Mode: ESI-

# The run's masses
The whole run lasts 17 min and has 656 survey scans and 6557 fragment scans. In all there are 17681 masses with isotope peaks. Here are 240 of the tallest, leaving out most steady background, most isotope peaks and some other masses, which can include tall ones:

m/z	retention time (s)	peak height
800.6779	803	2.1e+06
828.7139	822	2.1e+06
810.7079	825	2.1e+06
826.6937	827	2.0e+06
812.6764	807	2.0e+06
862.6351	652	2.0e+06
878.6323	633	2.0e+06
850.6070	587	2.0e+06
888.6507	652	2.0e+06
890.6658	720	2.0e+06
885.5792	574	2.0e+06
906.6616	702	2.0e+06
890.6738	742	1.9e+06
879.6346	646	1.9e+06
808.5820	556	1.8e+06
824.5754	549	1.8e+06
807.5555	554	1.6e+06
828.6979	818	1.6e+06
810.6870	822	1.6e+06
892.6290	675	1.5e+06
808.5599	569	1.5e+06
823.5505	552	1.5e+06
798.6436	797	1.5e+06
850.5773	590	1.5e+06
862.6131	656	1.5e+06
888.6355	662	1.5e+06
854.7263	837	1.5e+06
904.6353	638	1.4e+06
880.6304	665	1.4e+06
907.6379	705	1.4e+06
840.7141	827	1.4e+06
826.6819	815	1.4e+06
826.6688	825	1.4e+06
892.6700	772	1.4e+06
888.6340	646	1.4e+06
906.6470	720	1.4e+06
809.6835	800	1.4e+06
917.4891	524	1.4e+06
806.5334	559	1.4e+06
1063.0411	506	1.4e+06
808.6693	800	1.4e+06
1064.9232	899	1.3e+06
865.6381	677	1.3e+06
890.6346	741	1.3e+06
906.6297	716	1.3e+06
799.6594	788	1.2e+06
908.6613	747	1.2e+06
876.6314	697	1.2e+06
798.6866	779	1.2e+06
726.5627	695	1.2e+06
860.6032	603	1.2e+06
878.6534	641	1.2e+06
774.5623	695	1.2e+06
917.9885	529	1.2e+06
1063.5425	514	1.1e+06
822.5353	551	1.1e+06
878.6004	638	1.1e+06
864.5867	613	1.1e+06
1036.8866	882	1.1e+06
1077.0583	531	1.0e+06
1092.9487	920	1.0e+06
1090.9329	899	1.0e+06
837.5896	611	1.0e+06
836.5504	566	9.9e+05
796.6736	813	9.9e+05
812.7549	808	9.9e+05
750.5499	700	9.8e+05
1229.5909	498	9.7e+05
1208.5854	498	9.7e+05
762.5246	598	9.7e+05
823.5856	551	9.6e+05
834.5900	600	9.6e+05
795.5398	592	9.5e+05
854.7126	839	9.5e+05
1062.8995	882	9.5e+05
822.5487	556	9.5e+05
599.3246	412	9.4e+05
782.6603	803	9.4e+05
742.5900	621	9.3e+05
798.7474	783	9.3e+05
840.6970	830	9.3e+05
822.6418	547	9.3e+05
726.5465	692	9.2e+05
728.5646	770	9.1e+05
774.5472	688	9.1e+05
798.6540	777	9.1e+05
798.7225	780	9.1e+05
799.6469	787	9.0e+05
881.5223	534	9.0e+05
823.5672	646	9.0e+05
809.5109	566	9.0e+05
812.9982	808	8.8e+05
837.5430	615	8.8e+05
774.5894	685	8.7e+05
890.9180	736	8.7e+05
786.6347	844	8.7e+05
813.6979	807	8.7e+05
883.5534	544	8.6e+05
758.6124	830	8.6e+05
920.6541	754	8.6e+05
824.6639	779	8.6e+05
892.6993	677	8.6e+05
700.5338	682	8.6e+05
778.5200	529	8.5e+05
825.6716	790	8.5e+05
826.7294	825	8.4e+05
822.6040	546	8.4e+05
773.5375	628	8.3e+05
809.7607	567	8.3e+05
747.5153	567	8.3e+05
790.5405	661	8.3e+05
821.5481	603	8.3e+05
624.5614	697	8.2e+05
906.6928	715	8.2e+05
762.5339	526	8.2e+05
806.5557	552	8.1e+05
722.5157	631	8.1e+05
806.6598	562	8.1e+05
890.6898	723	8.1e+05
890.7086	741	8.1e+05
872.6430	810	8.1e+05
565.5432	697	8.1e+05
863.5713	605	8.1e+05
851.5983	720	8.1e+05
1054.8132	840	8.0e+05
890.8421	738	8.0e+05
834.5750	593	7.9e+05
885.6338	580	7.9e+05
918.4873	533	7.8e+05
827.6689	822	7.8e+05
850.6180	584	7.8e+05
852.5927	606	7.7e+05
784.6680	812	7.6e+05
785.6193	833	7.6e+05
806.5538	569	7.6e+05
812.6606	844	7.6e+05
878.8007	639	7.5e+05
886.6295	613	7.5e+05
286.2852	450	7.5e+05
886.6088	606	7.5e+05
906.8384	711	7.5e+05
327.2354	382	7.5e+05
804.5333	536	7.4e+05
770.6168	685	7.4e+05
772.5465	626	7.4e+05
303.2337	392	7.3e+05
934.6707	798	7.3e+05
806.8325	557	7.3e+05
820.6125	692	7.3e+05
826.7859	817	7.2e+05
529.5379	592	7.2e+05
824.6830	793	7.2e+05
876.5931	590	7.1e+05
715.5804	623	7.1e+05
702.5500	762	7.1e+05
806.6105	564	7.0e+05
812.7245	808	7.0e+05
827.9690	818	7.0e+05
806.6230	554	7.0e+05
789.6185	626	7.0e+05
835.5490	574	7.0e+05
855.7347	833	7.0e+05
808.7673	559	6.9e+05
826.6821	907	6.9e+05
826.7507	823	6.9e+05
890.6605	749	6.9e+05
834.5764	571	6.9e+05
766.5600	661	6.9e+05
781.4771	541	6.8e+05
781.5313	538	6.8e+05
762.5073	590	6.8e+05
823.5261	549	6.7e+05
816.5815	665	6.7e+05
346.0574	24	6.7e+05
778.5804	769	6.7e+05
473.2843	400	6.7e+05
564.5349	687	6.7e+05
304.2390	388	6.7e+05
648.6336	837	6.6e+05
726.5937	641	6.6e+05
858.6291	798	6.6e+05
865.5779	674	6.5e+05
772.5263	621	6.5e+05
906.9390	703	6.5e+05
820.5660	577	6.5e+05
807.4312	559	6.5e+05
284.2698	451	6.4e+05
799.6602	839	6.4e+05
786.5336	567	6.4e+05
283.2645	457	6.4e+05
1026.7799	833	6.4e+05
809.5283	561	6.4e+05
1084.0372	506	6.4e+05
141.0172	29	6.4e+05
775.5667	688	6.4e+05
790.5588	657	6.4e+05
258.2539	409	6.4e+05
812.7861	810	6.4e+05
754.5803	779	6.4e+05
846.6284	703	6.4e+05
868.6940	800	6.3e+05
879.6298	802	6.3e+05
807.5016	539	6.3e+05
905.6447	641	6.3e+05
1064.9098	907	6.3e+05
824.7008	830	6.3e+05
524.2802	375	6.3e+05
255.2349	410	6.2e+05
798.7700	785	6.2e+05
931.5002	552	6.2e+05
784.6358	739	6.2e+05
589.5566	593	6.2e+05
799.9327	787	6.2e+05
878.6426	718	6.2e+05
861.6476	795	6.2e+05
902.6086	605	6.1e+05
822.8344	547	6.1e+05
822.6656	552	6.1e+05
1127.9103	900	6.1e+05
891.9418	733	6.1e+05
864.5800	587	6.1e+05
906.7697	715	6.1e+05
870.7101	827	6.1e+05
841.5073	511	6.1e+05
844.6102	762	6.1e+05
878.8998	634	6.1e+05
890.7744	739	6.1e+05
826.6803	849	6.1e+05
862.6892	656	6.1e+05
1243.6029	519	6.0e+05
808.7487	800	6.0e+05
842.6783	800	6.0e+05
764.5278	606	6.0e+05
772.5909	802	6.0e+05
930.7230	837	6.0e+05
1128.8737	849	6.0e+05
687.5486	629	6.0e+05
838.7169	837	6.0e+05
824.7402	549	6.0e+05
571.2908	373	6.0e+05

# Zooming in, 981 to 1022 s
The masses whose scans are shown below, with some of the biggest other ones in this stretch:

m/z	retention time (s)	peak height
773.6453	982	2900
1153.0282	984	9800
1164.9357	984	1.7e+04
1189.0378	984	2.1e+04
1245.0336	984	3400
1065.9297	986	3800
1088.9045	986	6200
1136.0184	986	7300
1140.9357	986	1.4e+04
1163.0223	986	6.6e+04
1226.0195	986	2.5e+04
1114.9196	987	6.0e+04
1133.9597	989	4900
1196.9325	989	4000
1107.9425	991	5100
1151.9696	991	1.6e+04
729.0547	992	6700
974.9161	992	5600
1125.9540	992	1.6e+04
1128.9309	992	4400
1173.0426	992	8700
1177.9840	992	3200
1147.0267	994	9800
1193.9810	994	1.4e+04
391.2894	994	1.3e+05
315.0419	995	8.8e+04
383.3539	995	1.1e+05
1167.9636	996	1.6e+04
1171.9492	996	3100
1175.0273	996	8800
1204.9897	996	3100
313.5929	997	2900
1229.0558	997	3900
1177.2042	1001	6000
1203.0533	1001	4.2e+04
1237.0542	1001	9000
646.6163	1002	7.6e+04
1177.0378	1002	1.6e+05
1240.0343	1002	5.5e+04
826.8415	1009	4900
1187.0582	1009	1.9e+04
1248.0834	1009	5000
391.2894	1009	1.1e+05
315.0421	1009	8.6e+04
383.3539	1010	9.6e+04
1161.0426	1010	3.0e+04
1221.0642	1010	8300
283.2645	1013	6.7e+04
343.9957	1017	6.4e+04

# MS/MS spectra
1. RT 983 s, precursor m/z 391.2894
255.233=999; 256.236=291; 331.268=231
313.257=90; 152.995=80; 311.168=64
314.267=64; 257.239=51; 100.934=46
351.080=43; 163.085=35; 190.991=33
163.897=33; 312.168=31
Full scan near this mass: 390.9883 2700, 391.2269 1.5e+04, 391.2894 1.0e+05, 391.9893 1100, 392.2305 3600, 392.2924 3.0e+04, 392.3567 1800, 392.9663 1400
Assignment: Precursor loses C2H4O2 to 331.268. Ranked ion formulas (unconfirmed): C21H43O4S-, score 0.11. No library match.

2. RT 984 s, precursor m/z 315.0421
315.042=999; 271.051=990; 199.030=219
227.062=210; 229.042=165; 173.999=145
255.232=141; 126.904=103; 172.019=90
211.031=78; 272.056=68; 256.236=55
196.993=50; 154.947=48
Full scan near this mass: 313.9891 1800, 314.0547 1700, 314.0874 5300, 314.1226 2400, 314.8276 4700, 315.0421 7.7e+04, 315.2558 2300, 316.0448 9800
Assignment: Precursor loses CO2 to 271.051, C3H2O3 to 229.042. Ranked ion formulas (unconfirmed): C10H11N4O6S-, score 0.26. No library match.

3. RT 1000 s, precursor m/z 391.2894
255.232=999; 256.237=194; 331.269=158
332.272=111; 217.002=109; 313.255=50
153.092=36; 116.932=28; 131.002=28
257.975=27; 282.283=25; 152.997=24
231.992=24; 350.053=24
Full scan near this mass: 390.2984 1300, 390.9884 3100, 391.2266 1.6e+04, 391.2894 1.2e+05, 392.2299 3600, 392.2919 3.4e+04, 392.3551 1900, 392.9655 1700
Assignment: Ranked ion formulas (unconfirmed): C21H43O4S-, score 0.13. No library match.

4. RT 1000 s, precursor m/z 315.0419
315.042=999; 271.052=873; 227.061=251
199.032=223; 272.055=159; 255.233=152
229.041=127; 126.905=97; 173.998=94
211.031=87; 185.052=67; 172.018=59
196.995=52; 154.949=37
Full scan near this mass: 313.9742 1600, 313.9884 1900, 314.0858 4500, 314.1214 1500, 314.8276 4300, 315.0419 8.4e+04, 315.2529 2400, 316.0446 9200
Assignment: Precursor loses CO2 to 271.052, C3H2O3 to 229.041. Ranked ion formulas (unconfirmed): C10H11N4O6S-, score 0.52. Top candidate: [M-H]- of C10H12N4O6S. If C10H11N4O6S-: assigned ions: 271.052 C9H11N4O4S-, 229.041 C7H9N4O3S-, 227.061 C8H11N4O2S-, 173.998 C4H4N3O3S-, 172.018 C5H6N3O2S-. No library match.

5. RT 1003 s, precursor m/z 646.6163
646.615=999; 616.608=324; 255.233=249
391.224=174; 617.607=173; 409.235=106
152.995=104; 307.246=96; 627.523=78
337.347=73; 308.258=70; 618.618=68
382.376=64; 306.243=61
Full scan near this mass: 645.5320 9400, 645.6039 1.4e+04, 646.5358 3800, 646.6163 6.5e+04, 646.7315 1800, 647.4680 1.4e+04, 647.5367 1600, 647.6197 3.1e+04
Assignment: Ion formula probably C42H80NO3-.
Possible structures for C42H81NO3 [M-H]- (probability): CCCCCCCCCC=CCCC=CCC(CO)NC(=O)C(O)CCCCCCCCCCCCCCCCCCCCCC (in silico): 0.19 | not listed: 0.81
Peaks: 646.615 precursor | 618.618 C41H80NO2- loss of CO | 616.608 C41H78NO2- loss of CH2O | 337.347 C23H45O- | 308.258 C19H34NO2- | 307.246 C23H31- | 306.243 C19H32NO2- | 255.233 C16H31O2-

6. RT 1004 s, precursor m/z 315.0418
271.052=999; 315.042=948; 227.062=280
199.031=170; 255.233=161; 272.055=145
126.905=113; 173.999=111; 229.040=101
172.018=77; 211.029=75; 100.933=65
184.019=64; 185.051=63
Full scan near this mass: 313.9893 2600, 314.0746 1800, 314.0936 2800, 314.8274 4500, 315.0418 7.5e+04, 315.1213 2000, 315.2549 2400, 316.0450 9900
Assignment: Precursor loses CO2 to 271.052, C3H2O3 to 229.040. Ranked ion formulas (unconfirmed): C10H11N4O6S-, score 0.21. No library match.

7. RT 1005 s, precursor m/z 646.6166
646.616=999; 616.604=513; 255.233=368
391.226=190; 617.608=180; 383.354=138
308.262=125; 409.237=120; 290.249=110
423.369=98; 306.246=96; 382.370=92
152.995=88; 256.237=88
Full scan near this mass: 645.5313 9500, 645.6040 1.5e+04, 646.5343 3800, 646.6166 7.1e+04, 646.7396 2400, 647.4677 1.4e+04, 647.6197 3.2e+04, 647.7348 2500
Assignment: Ion formula probably C42H80NO3-.
Possible structures for C42H81NO3 [M-H]- (probability): CCCCCCCCCC=CCCC=CCC(CO)NC(=O)C(O)CCCCCCCCCCCCCCCCCCCCCC (in silico): 0.19 | not listed: 0.81
Peaks: 646.616 precursor | 616.604 C41H78NO2- loss of CH2O | 383.354 C24H47O3- | 382.370 C24H48NO2- | 308.262 C19H34NO2- | 306.246 C19H32NO2- | 290.249 C19H32NO- | 255.233 C16H31O2-

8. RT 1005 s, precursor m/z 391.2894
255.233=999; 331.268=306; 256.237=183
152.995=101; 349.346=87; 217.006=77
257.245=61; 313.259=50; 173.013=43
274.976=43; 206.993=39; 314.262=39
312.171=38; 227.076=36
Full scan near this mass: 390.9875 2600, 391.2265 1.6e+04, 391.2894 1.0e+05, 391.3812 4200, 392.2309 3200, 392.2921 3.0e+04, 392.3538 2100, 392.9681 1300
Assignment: Precursor loses C2H4O2 to 331.268. Ranked ion formulas (unconfirmed): C21H43O4S-, score 0.08. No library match.

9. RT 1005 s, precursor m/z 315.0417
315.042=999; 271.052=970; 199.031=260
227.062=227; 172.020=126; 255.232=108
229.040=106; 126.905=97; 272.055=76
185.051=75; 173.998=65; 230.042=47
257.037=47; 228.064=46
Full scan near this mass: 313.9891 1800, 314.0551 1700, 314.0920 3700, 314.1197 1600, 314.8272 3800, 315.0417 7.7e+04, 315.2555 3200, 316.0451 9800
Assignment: Precursor loses CO2 to 271.052, C3H2O3 to 229.040. Ranked ion formulas (unconfirmed): C10H11N4O6S-, score 0.63. Top candidate: [M-H]- of C10H12N4O6S. If C10H11N4O6S-: fragments: 271.052 C9H11N4O4S-, 229.040 C7H9N4O3S-, 227.062 C8H11N4O2S-, 173.998 C4H4N3O3S-. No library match.

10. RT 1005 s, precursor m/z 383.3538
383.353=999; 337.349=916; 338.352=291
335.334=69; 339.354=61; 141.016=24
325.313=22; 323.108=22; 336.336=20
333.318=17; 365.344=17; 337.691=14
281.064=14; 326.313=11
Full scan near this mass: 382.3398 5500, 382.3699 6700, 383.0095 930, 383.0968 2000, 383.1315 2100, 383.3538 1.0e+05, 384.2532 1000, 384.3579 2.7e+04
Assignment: Ion formula C24H47O3-; adduct and structure open. Likely class: Fatty Acyls. A better scan would help confirm this.
Peaks: 383.353 precursor | 337.349 C23H45O- loss of CH2O2 | 335.334 C23H43O- loss of CH4O2

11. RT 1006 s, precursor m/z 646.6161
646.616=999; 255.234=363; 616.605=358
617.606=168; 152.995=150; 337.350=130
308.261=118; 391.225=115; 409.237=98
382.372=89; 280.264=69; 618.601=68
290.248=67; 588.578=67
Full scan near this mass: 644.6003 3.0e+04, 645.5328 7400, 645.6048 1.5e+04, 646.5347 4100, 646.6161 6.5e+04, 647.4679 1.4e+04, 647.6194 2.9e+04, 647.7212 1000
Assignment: Ion formula probably C42H80NO3-.
Possible structures for C42H81NO3 [M-H]- (probability): CCCCCCCCCC=CCCC=CCC(CO)NC(=O)C(O)CCCCCCCCCCCCCCCCCCCCCC (in silico): 0.19 | not listed: 0.81
Peaks: 646.616 precursor | 616.605 C41H78NO2- loss of CH2O | 588.578 C39H74NO2- loss of C3H6O | 382.372 C24H48NO2- | 337.350 C23H45O- | 308.261 C19H34NO2- | 290.248 C19H32NO- | 280.264 C18H34NO- | 255.234 C16H31O2-

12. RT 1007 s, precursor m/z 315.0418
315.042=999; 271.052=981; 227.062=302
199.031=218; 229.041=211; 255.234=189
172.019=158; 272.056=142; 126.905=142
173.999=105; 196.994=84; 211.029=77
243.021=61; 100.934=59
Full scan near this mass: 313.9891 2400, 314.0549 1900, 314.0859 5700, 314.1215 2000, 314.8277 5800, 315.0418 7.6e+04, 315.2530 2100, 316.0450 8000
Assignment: Precursor loses CO2 to 271.052, C3H2O3 to 229.041. Ranked ion formulas (unconfirmed): C10H11N4O6S-, score 0.16. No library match.

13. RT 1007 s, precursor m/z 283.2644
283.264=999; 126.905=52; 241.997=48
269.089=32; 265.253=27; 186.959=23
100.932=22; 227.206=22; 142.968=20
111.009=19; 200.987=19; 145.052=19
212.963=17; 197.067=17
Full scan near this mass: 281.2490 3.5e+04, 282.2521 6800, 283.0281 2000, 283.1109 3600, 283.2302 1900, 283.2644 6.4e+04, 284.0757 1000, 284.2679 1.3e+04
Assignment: Ion formula probably C18H35O2-. May be an in-source fragment.

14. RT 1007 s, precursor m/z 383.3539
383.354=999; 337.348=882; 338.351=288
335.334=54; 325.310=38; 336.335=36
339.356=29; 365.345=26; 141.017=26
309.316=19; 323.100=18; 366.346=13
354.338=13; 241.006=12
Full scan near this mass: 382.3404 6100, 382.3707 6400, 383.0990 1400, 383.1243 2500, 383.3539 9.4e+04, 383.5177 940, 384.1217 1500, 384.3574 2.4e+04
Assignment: Ion formula C24H47O3-; adduct and structure open. Likely class: Fatty Acyls. A better scan would help confirm this.
Peaks: 383.354 precursor | 337.348 C23H45O- loss of CH2O2 | 335.334 C23H43O- loss of CH4O2 | 325.310 C21H41O2- loss of C3H6O

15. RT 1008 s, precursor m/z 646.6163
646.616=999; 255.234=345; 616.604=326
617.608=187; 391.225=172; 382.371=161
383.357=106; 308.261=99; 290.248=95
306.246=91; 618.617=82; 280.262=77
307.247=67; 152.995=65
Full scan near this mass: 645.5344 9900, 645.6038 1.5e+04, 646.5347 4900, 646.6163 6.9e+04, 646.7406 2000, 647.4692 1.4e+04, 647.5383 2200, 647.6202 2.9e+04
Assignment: Ion formula probably C42H80NO3-.
Possible structures for C42H81NO3 [M-H]- (probability): CCCCCCCCCC=CCCC=CCC(CO)NC(=O)C(O)CCCCCCCCCCCCCCCCCCCCCC (in silico): 0.19 | not listed: 0.81
Peaks: 646.616 precursor | 618.617 C41H80NO2- loss of CO | 616.604 C41H78NO2- loss of CH2O | 382.371 C24H48NO2- | 308.261 C19H34NO2- | 306.246 C19H32NO2- | 290.248 C19H32NO- | 255.234 C16H31O2-

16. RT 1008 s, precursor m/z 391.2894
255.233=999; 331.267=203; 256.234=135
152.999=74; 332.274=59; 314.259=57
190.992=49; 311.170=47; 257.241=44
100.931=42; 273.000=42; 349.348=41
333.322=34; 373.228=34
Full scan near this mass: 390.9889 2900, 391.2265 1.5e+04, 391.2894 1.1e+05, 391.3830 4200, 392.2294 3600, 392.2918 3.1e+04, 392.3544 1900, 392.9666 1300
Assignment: Ion formula probably C24H39O4-.
Peaks: 331.267 C22H35O2- loss of C2H4O2 | 255.233 C16H31O2-

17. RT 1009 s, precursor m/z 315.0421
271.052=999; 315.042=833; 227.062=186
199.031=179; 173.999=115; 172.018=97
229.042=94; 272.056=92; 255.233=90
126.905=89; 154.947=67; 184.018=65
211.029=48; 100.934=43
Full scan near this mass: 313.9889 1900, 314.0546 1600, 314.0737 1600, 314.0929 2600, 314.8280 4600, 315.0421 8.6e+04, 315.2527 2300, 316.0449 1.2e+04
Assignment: Precursor loses CO2 to 271.052. Ranked ion formulas (unconfirmed): C10H11N4O6S-, score 0.44. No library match.

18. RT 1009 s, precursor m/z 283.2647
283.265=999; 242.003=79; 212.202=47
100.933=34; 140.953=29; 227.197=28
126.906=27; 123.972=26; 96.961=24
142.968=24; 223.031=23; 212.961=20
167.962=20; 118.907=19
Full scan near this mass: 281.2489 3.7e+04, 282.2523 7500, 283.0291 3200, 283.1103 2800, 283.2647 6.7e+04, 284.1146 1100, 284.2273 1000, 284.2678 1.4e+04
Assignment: Ion formula probably C18H35O2-. May be an in-source fragment.

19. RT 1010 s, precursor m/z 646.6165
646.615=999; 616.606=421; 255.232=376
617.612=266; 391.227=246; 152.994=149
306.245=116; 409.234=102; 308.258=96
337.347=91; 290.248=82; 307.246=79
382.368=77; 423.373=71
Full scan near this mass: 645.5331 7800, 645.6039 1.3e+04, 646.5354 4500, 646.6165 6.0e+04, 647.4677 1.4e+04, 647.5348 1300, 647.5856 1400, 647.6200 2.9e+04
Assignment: Ion formula probably C42H80NO3-.
Possible structures for C42H81NO3 [M-H]- (probability): CCCCCCCCCC=CCCC=CCC(CO)NC(=O)C(O)CCCCCCCCCCCCCCCCCCCCCC (in silico): 0.19 | not listed: 0.81
Peaks: 646.615 precursor | 616.606 C41H78NO2- loss of CH2O | 382.368 C24H48NO2- | 337.347 C23H45O- | 308.258 C19H34NO2- | 306.245 C19H32NO2- | 290.248 C19H32NO- | 255.232 C16H31O2-

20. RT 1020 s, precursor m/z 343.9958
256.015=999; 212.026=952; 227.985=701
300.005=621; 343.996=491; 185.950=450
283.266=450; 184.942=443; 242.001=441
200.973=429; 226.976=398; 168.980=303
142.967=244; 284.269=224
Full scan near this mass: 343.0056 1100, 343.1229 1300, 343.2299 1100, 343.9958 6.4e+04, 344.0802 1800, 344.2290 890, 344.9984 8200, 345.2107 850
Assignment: Precursor loses CO2 to 300.005. Ranked ion formulas (unconfirmed): C8H12NO10P2-, score 0.50. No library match.

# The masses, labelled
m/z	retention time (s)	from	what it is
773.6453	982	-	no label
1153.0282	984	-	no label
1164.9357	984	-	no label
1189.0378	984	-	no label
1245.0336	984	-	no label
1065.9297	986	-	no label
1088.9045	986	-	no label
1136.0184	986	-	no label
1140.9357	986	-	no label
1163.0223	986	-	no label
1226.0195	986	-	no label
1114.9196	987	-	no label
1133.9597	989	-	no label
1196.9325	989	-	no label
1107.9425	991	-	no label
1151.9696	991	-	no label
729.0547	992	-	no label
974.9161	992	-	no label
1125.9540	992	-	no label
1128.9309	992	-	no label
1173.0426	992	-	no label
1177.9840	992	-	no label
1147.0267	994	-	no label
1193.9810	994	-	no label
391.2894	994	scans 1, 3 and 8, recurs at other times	no label (perhaps background, or a peak's tail)
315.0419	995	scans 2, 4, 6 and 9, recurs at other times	no label (perhaps background, or a peak's tail)
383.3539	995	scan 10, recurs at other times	probably C24H47O3- (perhaps background, or a peak's tail)
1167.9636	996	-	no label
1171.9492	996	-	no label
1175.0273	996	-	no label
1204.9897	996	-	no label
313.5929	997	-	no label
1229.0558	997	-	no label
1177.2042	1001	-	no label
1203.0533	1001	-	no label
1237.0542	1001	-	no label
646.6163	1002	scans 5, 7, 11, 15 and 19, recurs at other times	tentatively C42H80NO3- (perhaps background, or a peak's tail)
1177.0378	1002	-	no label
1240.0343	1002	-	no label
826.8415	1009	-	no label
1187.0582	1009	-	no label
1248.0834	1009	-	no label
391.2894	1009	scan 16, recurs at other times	tentatively C24H39O4- (perhaps background, or a peak's tail)
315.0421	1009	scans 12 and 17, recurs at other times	no label (perhaps background, or a peak's tail)
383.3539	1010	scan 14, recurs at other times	probably C24H47O3- (perhaps background, or a peak's tail)
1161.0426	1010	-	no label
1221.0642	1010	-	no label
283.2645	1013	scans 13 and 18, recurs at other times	tentatively C18H35O2- (perhaps background, or a peak's tail)
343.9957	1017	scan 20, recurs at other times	no label (perhaps background, or a peak's tail)